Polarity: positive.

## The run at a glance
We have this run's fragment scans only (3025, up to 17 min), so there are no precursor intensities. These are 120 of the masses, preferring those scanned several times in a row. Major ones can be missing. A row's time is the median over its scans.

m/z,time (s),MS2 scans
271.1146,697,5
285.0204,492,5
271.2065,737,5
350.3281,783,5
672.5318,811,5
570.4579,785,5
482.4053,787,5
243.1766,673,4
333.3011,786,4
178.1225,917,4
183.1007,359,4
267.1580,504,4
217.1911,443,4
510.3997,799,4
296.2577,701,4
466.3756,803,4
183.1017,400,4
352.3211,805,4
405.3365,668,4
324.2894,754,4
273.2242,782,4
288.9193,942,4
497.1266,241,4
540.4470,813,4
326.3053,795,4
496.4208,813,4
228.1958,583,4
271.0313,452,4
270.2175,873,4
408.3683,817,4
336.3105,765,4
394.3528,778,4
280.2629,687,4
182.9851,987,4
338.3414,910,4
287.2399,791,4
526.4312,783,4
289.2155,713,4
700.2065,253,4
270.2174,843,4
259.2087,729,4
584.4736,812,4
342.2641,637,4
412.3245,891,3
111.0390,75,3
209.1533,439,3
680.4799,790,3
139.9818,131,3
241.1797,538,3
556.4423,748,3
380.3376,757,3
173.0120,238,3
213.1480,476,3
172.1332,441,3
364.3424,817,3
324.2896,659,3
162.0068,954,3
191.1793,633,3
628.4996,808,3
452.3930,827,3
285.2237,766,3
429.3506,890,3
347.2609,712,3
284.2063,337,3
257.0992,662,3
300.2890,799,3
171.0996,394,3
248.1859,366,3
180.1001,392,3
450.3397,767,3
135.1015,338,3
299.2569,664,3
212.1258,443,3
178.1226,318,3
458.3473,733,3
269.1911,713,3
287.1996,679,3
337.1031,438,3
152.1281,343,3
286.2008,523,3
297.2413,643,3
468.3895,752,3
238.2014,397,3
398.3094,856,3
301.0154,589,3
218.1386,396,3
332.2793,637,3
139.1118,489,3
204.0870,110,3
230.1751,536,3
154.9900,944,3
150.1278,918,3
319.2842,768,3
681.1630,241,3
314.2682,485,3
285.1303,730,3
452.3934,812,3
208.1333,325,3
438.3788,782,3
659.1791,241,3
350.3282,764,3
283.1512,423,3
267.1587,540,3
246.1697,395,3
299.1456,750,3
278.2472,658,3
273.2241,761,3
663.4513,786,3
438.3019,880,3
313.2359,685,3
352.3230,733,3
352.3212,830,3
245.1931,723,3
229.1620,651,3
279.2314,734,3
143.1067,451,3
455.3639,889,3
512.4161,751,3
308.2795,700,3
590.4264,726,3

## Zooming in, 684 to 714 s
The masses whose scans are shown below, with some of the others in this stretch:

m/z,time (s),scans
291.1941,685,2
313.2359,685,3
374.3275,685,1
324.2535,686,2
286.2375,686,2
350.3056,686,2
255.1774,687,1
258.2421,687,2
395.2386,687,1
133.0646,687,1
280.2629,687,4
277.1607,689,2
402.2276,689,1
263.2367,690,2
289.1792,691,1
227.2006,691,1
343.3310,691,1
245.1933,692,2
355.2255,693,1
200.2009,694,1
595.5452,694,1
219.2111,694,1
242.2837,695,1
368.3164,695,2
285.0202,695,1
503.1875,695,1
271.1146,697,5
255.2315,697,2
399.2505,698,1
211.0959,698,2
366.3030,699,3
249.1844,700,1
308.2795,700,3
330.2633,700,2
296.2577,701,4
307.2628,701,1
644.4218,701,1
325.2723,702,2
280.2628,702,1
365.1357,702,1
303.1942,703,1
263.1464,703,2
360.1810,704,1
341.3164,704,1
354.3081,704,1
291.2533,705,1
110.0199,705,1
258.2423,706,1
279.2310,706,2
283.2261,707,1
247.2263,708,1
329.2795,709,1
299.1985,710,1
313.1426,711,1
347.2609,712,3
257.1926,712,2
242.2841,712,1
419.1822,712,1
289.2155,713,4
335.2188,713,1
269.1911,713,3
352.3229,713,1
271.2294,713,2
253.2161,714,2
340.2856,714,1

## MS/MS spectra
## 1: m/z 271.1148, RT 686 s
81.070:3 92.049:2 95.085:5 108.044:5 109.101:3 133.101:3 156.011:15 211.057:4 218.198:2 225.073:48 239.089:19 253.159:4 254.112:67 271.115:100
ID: Mass differences fit CH4O to 239.089, C2H6O to 225.073. Ranked ion formulas (unconfirmed): C17H19OS+, score 0.56. Under C17H19OS+: assigned ions: 239.089 C16H15S+, 225.073 C15H13S+, 211.057 C14H11S+, 109.101 C8H13+, 95.085 C7H11+, 81.070 C6H9+.

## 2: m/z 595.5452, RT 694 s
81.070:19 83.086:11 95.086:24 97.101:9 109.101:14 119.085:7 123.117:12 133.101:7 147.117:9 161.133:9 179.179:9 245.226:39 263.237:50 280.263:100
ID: Best ion formula, uncertain: C36H71N2O4+.
Peak assignments: 81.070 C6H9+ | 83.086 C6H11+ | 95.086 C7H11+ | 97.101 C7H13+ | 109.101 C8H13+ | 119.085 C9H11+ | 123.117 C9H15+ | 133.101 C10H13+ | 147.117 C11H15+ | 161.133 C12H17+ | 179.179 C13H23+ | 245.226 C18H29+ | 263.237 C18H31O+ | 280.263 C18H34NO+

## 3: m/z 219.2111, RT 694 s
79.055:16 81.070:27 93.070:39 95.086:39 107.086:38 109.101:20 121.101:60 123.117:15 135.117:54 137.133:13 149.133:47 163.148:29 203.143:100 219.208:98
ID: Composition C16H27+; not identified further.
Peak assignments: 79.055 C6H7+ | 81.070 C6H9+ | 93.070 C7H9+ | 95.086 C7H11+ | 107.086 C8H11+ | 109.101 C8H13+ | 121.101 C9H13+ loss of C7H14 | 123.117 C9H15+ loss of C7H12 | 135.117 C10H15+ loss of C6H12 | 137.133 C10H17+ loss of C6H10 | 149.133 C11H17+ loss of C5H10 | 163.148 C12H19+ loss of C4H8 | 219.208 C16H27+ (precursor)

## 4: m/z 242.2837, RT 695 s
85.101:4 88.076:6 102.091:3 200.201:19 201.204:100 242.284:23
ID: Composition C16H36N+; not identified further. Some main peaks are unassigned, so the spectrum may be mixed.

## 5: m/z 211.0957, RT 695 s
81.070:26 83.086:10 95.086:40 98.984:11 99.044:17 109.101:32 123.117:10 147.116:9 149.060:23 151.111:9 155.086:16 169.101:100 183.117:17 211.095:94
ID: Small ions: 123.117 C9H15+, 109.101 C8H13+, 95.086 C7H11+, 83.086 C6H11+, 81.070 C6H9+.

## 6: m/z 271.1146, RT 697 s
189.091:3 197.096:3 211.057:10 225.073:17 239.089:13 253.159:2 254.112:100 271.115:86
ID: Mass differences fit CH4O to 239.089, C2H6O to 225.073. Ranked ion formulas (unconfirmed): C17H19OS+, score 0.71; C11H20NaO6+, score 0.08. Under C17H19OS+: peaks explained: 239.089 C16H15S+, 225.073 C15H13S+, 211.057 C14H11S+.

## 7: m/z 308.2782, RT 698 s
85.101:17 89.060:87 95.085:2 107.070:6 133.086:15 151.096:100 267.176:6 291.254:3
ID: Tentatively 2-[2-(2-decoxyethoxy)ethoxy]ethanol, CCCCCCCCCCOCCOCCOCCO or a related isomer (C16H34O4, [M+NH4]+).
Peak assignments: 85.101 C6H13+ | 107.070 C4H11O3+ | 151.096 C6H15O4+

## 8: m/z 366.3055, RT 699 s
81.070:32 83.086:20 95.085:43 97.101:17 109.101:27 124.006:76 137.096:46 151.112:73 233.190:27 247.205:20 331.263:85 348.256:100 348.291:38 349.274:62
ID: Small ions: 109.101 C8H13+, 97.101 C7H13+, 95.085 C7H11+, 83.086 C6H11+, 81.070 C6H9+.

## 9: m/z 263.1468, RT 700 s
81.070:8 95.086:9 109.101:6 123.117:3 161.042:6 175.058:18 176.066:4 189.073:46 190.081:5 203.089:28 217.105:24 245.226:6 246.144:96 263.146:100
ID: Likely formula C16H22OS ([M+H]+, ion C16H23OS+).
Peak assignments: 81.070 C6H9+ | 95.086 C7H11+ | 109.101 C8H13+ | 161.042 C10H9S+ | 175.058 C11H11S+ loss of C5H12O | 189.073 C12H13S+ loss of C4H10O | 203.089 C13H15S+ loss of C3H8O | 217.105 C14H17S+ loss of C2H6O | 246.144 C16H22S+• | 263.146 C16H23OS+ (precursor)

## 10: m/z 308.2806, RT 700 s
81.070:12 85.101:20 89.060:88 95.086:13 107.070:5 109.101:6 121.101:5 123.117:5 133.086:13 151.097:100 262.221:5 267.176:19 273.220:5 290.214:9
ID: Tentatively 2-[2-(2-decoxyethoxy)ethoxy]ethanol, CCCCCCCCCCOCCOCCOCCO or a related isomer (C16H34O4, [M+NH4]+). Likely class: Organooxygen compounds.
Peak assignments: 81.070 C6H9+ | 85.101 C6H13+ | 95.086 C7H11+ | 107.070 C4H11O3+ | 109.101 C8H13+ | 121.101 C9H13+ | 123.117 C9H15+ | 151.097 C6H15O4+

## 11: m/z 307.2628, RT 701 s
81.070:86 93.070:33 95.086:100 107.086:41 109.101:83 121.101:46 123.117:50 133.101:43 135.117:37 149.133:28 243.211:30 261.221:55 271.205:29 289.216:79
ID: Likely formula C20H34O2 ([M+H]+, ion C20H35O2+). Likely class: Fatty Acyls.
Peak assignments: 81.070 C6H9+ | 93.070 C7H9+ | 95.086 C7H11+ | 107.086 C8H11+ | 109.101 C8H13+ | 121.101 C9H13+ | 123.117 C9H15+ | 133.101 C10H13+ | 135.117 C10H15+ | 149.133 C11H17+ | 243.211 C18H27+ | 261.221 C18H29O+ loss of C2H6O

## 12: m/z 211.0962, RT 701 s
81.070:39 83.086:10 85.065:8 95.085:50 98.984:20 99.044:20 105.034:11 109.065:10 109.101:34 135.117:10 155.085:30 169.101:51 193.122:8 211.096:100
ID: Best ion formula, uncertain: C11H15O4+. The call may need more than this one scan.
Peak assignments: 81.070 C6H9+ | 83.086 C6H11+ | 85.065 C5H9O+ | 95.085 C7H11+ | 99.044 C5H7O2+ | 105.034 C7H5O+ | 109.065 C7H9O+ | 109.101 C8H13+ | 211.096 C11H15O4+ (precursor)

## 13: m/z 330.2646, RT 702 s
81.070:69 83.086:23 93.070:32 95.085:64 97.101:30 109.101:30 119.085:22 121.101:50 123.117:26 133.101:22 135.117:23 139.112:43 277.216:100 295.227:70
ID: Composition C18H36NO4+; not identified further.
Peak assignments: 81.070 C6H9+ | 83.086 C6H11+ | 93.070 C7H9+ | 95.085 C7H11+ | 97.101 C7H13+ | 109.101 C8H13+ | 119.085 C9H11+ | 121.101 C9H13+ | 123.117 C9H15+ | 133.101 C10H13+ | 135.117 C10H15+ | 139.112 C9H15O+ | 277.216 C18H29O2+ loss of 2 H2O + NH3 | 295.227 C18H31O3+ loss of H2O + NH3

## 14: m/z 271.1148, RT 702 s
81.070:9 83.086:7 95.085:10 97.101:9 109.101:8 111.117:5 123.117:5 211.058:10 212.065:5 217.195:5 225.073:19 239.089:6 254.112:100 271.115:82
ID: Mass differences fit C2H6O to 225.073. Ranked ion formulas (unconfirmed): C17H19OS+, score 0.68. Under C17H19OS+: fragments: 239.089 C16H15S+, 225.073 C15H13S+, 211.058 C14H11S+, 123.117 C9H15+, 109.101 C8H13+, 97.101 C7H13+, 95.085 C7H11+, 83.086 C6H11+, 81.070 C6H9+.

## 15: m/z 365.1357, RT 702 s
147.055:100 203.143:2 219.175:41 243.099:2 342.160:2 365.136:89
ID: Best ion formula, uncertain: C20H22NaO5+. Another ion of the same compound would help confirm this. Some main peaks are unassigned, so the spectrum may be mixed.

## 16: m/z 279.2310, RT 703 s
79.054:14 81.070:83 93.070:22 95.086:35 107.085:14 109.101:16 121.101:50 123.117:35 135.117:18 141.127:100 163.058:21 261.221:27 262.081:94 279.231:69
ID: Composition C18H31O2+; not identified further.
Peak assignments: 79.054 C6H7+ | 81.070 C6H9+ | 93.070 C7H9+ | 95.086 C7H11+ | 107.085 C8H11+ | 109.101 C8H13+ | 121.101 C9H13+ | 123.117 C9H15+ | 135.117 C10H15+ | 141.127 C9H17O+ | 261.221 C18H29O+ loss of H2O | 279.231 C18H31O2+ (precursor)

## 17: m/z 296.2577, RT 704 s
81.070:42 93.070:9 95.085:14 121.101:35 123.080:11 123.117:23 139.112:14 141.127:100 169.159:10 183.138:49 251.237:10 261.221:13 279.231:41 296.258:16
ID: Composition C18H34NO2+; not identified further.
Peak assignments: 81.070 C6H9+ | 93.070 C7H9+ | 95.085 C7H11+ | 121.101 C9H13+ | 123.080 C8H11O+ | 123.117 C9H15+ | 139.112 C9H15O+ | 141.127 C9H17O+ | 169.159 C11H21O+ | 183.138 C11H19O2+ | 251.237 C17H31O+ loss of CH3NO | 261.221 C18H29O+ loss of H2O + NH3 | 279.231 C18H31O2+ loss of NH3 | 296.258 C18H34NO2+ (precursor)

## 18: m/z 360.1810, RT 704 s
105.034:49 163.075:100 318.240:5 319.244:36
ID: [M+NH4]+ of C20H22O5; probably Di(propylene glycol) dibenzoate, CC(COCC(C)OC(=O)c1ccccc1)OC(=O)c1ccccc1 or a near isomer. Likely class: Benzene and substituted derivatives.
Chance of each structure for C20H22O5 [M+NH4]+: Di(propylene glycol) dibenzoate, CC(COCC(C)OC(=O)c1ccccc1)OC(=O)c1ccccc1: 30% | 2-(2-benzoyloxypropoxy)propyl benzoate, CC(COC(=O)c1ccccc1)OCC(C)OC(=O)c1ccccc1: 14% | 2-(1-benzoyloxypropan-2-yloxy)propyl benzoate, CC(COC(=O)c1ccccc1)OC(C)COC(=O)c1ccccc1: 6% | 3-(3-benzoyloxypropoxy)propyl benzoate, O=C(OCCCOCCCOC(=O)c1ccccc1)c1ccccc1: 4% | not listed: 46%
Peak assignments: 105.034 C7H5O+ | 163.075 C10H11O2+

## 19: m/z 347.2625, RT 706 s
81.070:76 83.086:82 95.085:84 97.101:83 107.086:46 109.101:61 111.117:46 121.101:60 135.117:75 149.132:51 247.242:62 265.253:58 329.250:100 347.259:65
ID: Small ions: 135.117 C10H15+, 121.101 C9H13+, 111.117 C8H15+, 109.101 C8H13+, 107.086 C8H11+, 97.101 C7H13+, 95.085 C7H11+, 83.086 C6H11+, 81.070 C6H9+. Ranked ion formulas (unconfirmed): C19H39O3S+, score 0.25.

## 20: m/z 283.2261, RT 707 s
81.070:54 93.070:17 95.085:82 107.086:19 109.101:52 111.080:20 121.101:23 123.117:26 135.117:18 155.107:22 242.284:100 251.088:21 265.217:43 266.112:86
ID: Mass differences fit H2O to 265.217. Small ions: 135.117 C10H15+, 123.117 C9H15+, 121.101 C9H13+, 109.101 C8H13+, 107.086 C8H11+, 95.085 C7H11+, 93.070 C7H9+, 81.070 C6H9+.

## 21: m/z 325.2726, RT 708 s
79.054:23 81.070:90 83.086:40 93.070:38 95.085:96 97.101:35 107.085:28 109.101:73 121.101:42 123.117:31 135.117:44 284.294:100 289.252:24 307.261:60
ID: Composition C20H37O3+; not identified further.
Peak assignments: 79.054 C6H7+ | 81.070 C6H9+ | 83.086 C6H11+ | 93.070 C7H9+ | 95.085 C7H11+ | 97.101 C7H13+ | 107.085 C8H11+ | 109.101 C8H13+ | 121.101 C9H13+ | 123.117 C9H15+ | 135.117 C10H15+ | 289.252 C20H33O+ loss of 2 H2O | 307.261 C20H35O2+ loss of H2O

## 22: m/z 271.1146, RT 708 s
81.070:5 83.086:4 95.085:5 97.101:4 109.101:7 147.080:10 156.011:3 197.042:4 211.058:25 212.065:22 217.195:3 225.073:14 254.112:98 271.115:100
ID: Mass differences fit C2H6O to 225.073. Ranked ion formulas (unconfirmed): C17H19OS+, score 0.66. Under C17H19OS+: fragments: 225.073 C15H13S+, 211.058 C14H11S+, 197.042 C13H9S+, 147.080 C10H11O+, 109.101 C8H13+, 97.101 C7H13+, 95.085 C7H11+, 83.086 C6H11+, 81.070 C6H9+.

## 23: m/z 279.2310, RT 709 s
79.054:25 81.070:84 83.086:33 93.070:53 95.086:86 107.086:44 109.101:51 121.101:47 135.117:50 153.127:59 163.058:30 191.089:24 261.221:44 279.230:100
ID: Composition C18H31O2+; not identified further. Likely class: Fatty Acyls.
Peak assignments: 79.054 C6H7+ | 81.070 C6H9+ | 83.086 C6H11+ | 93.070 C7H9+ | 95.086 C7H11+ | 107.086 C8H11+ | 109.101 C8H13+ | 121.101 C9H13+ | 135.117 C10H15+ | 153.127 C10H17O+ | 261.221 C18H29O+ loss of H2O | 279.230 C18H31O2+ (precursor)

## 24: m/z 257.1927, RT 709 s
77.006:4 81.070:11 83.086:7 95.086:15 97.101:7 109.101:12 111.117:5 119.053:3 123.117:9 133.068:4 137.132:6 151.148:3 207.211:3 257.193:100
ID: Likely formula C15H28OS ([M+H]+, ion C15H29OS+).
Peak assignments: 77.006 C2H5OS+ | 81.070 C6H9+ | 83.086 C6H11+ | 95.086 C7H11+ | 97.101 C7H13+ | 109.101 C8H13+ | 111.117 C8H15+ | 119.053 C5H11OS+ | 123.117 C9H15+ | 133.068 C6H13OS+ | 137.132 C10H17+ | 151.148 C11H19+ | 207.211 C15H27+ loss of H2OS | 257.193 C15H29OS+ (precursor)

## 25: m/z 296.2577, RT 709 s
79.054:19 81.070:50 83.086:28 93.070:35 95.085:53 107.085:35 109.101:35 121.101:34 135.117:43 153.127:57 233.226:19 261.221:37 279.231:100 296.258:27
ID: Composition C18H34NO2+; not identified further.
Peak assignments: 79.054 C6H7+ | 81.070 C6H9+ | 83.086 C6H11+ | 93.070 C7H9+ | 95.085 C7H11+ | 107.085 C8H11+ | 109.101 C8H13+ | 121.101 C9H13+ | 135.117 C10H15+ | 153.127 C10H17O+ | 233.226 C17H29+ loss of CH5NO2 | 261.221 C18H29O+ loss of H2O + NH3 | 279.231 C18H31O2+ loss of NH3 | 296.258 C18H34NO2+ (precursor)

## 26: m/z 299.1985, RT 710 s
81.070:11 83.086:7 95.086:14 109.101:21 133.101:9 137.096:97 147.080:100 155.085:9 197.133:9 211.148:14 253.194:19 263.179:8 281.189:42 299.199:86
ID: Best ion formula, uncertain: C20H27O2+. May be an in-source fragment.
Peak assignments: 81.070 C6H9+ | 83.086 C6H11+ | 95.086 C7H11+ | 109.101 C8H13+ | 133.101 C10H13+ | 137.096 C9H13O+ | 147.080 C10H11O+ | 155.085 C12H11+ | 197.133 C15H17+ | 211.148 C16H19+ loss of C4H8O2 | 253.194 C19H25+ loss of CH2O2 | 263.179 C20H23+ loss of 2 H2O | 281.189 C20H25O+ loss of H2O | 299.199 C20H27O2+ (precursor)

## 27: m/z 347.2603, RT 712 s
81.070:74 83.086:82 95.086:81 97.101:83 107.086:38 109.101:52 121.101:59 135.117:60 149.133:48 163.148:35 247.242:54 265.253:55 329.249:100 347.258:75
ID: Mass differences fit H2O to 329.249. Small ions: 149.133 C11H17+, 135.117 C10H15+, 121.101 C9H13+, 109.101 C8H13+, 107.086 C8H11+, 97.101 C7H13+, 95.086 C7H11+, 83.086 C6H11+, 81.070 C6H9+. Ranked ion formulas (unconfirmed): C19H39O3S+, score 0.44.

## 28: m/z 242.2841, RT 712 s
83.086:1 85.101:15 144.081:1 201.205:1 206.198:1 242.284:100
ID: Composition C16H36N+; not identified further.
Peak assignments: 83.086 C6H11+ | 85.101 C6H13+ | 242.284 C16H36N+ (precursor)

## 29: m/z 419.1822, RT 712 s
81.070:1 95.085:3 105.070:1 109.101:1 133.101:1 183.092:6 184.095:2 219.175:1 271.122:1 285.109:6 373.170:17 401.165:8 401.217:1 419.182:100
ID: Best ion formula, uncertain: C24H28NaO5+. Another ion of the same compound would help confirm this.

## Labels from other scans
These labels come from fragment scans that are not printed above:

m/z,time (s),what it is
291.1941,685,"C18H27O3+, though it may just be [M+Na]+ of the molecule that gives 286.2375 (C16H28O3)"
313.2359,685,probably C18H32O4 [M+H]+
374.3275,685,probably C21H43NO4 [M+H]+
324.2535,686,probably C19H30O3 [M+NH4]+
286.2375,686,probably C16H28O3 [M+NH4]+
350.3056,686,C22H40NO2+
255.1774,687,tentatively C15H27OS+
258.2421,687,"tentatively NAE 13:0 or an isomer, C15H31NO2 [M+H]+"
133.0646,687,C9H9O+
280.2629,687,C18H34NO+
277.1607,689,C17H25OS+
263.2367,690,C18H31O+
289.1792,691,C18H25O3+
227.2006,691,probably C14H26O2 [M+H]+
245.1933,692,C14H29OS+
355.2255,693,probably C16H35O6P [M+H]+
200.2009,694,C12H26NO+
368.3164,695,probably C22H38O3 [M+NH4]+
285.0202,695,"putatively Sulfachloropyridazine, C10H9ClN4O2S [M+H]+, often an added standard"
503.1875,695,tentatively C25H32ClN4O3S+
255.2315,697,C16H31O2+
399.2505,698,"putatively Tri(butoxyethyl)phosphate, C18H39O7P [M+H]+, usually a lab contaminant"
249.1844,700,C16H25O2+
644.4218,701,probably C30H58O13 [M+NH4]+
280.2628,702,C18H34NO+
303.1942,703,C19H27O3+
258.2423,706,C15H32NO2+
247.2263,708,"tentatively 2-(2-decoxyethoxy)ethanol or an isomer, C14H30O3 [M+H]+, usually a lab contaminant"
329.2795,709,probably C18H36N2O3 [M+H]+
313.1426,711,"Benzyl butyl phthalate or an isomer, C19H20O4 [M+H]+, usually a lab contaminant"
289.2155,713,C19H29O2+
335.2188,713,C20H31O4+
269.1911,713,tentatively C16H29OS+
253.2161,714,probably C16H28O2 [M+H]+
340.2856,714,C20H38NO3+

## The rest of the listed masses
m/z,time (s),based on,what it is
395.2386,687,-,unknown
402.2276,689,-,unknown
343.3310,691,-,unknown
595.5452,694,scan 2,tentatively C36H71N2O4+
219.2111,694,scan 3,C16H27+
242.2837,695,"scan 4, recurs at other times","probably C16H36N+ (the spectrum may be mixed) (perhaps background, or a peak's tail)"
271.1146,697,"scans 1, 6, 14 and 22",unknown
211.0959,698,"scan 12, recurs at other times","tentatively C11H15O4+ (perhaps background, or a peak's tail)"
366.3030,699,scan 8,unknown
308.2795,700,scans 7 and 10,"tentatively 2-[2-(2-decoxyethoxy)ethoxy]ethanol or an isomer, C16H34O4 [M+NH4]+, usually a lab contaminant"
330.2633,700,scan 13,C18H36NO4+
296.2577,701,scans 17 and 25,C18H34NO2+
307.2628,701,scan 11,probably C20H34O2 [M+H]+
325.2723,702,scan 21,C20H37O3+
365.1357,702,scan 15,tentatively C20H22NaO5+ (the spectrum may be mixed)
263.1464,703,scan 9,probably C16H22OS [M+H]+
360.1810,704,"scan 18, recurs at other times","likely Di(propylene glycol) dibenzoate or an isomer, C20H22O5 [M+NH4]+, usually a lab contaminant (perhaps background, or a peak's tail)"
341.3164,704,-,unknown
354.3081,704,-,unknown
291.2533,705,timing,"probably [M+H]+ of the molecule that gives 308.2795 (tentatively 2-[2-(2-decoxyethoxy)ethoxy]ethanol or an isomer), usually a lab contaminant"
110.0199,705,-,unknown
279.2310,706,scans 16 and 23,C18H31O2+
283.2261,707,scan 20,unknown
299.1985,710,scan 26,tentatively C20H27O2+
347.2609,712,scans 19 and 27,unknown
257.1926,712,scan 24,probably C15H28OS [M+H]+
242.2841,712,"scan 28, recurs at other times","C16H36N+ (perhaps background, or a peak's tail)"
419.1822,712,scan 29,tentatively C24H28NaO5+
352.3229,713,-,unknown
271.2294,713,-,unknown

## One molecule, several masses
- At 700 s, 2 masses probably come from one molecule, tentatively 2-[2-(2-decoxyethoxy)ethoxy]ethanol or an isomer (C16H34O4), usually a lab contaminant: 308.2795 [M+NH4]+ and 291.2533 [M+H]+.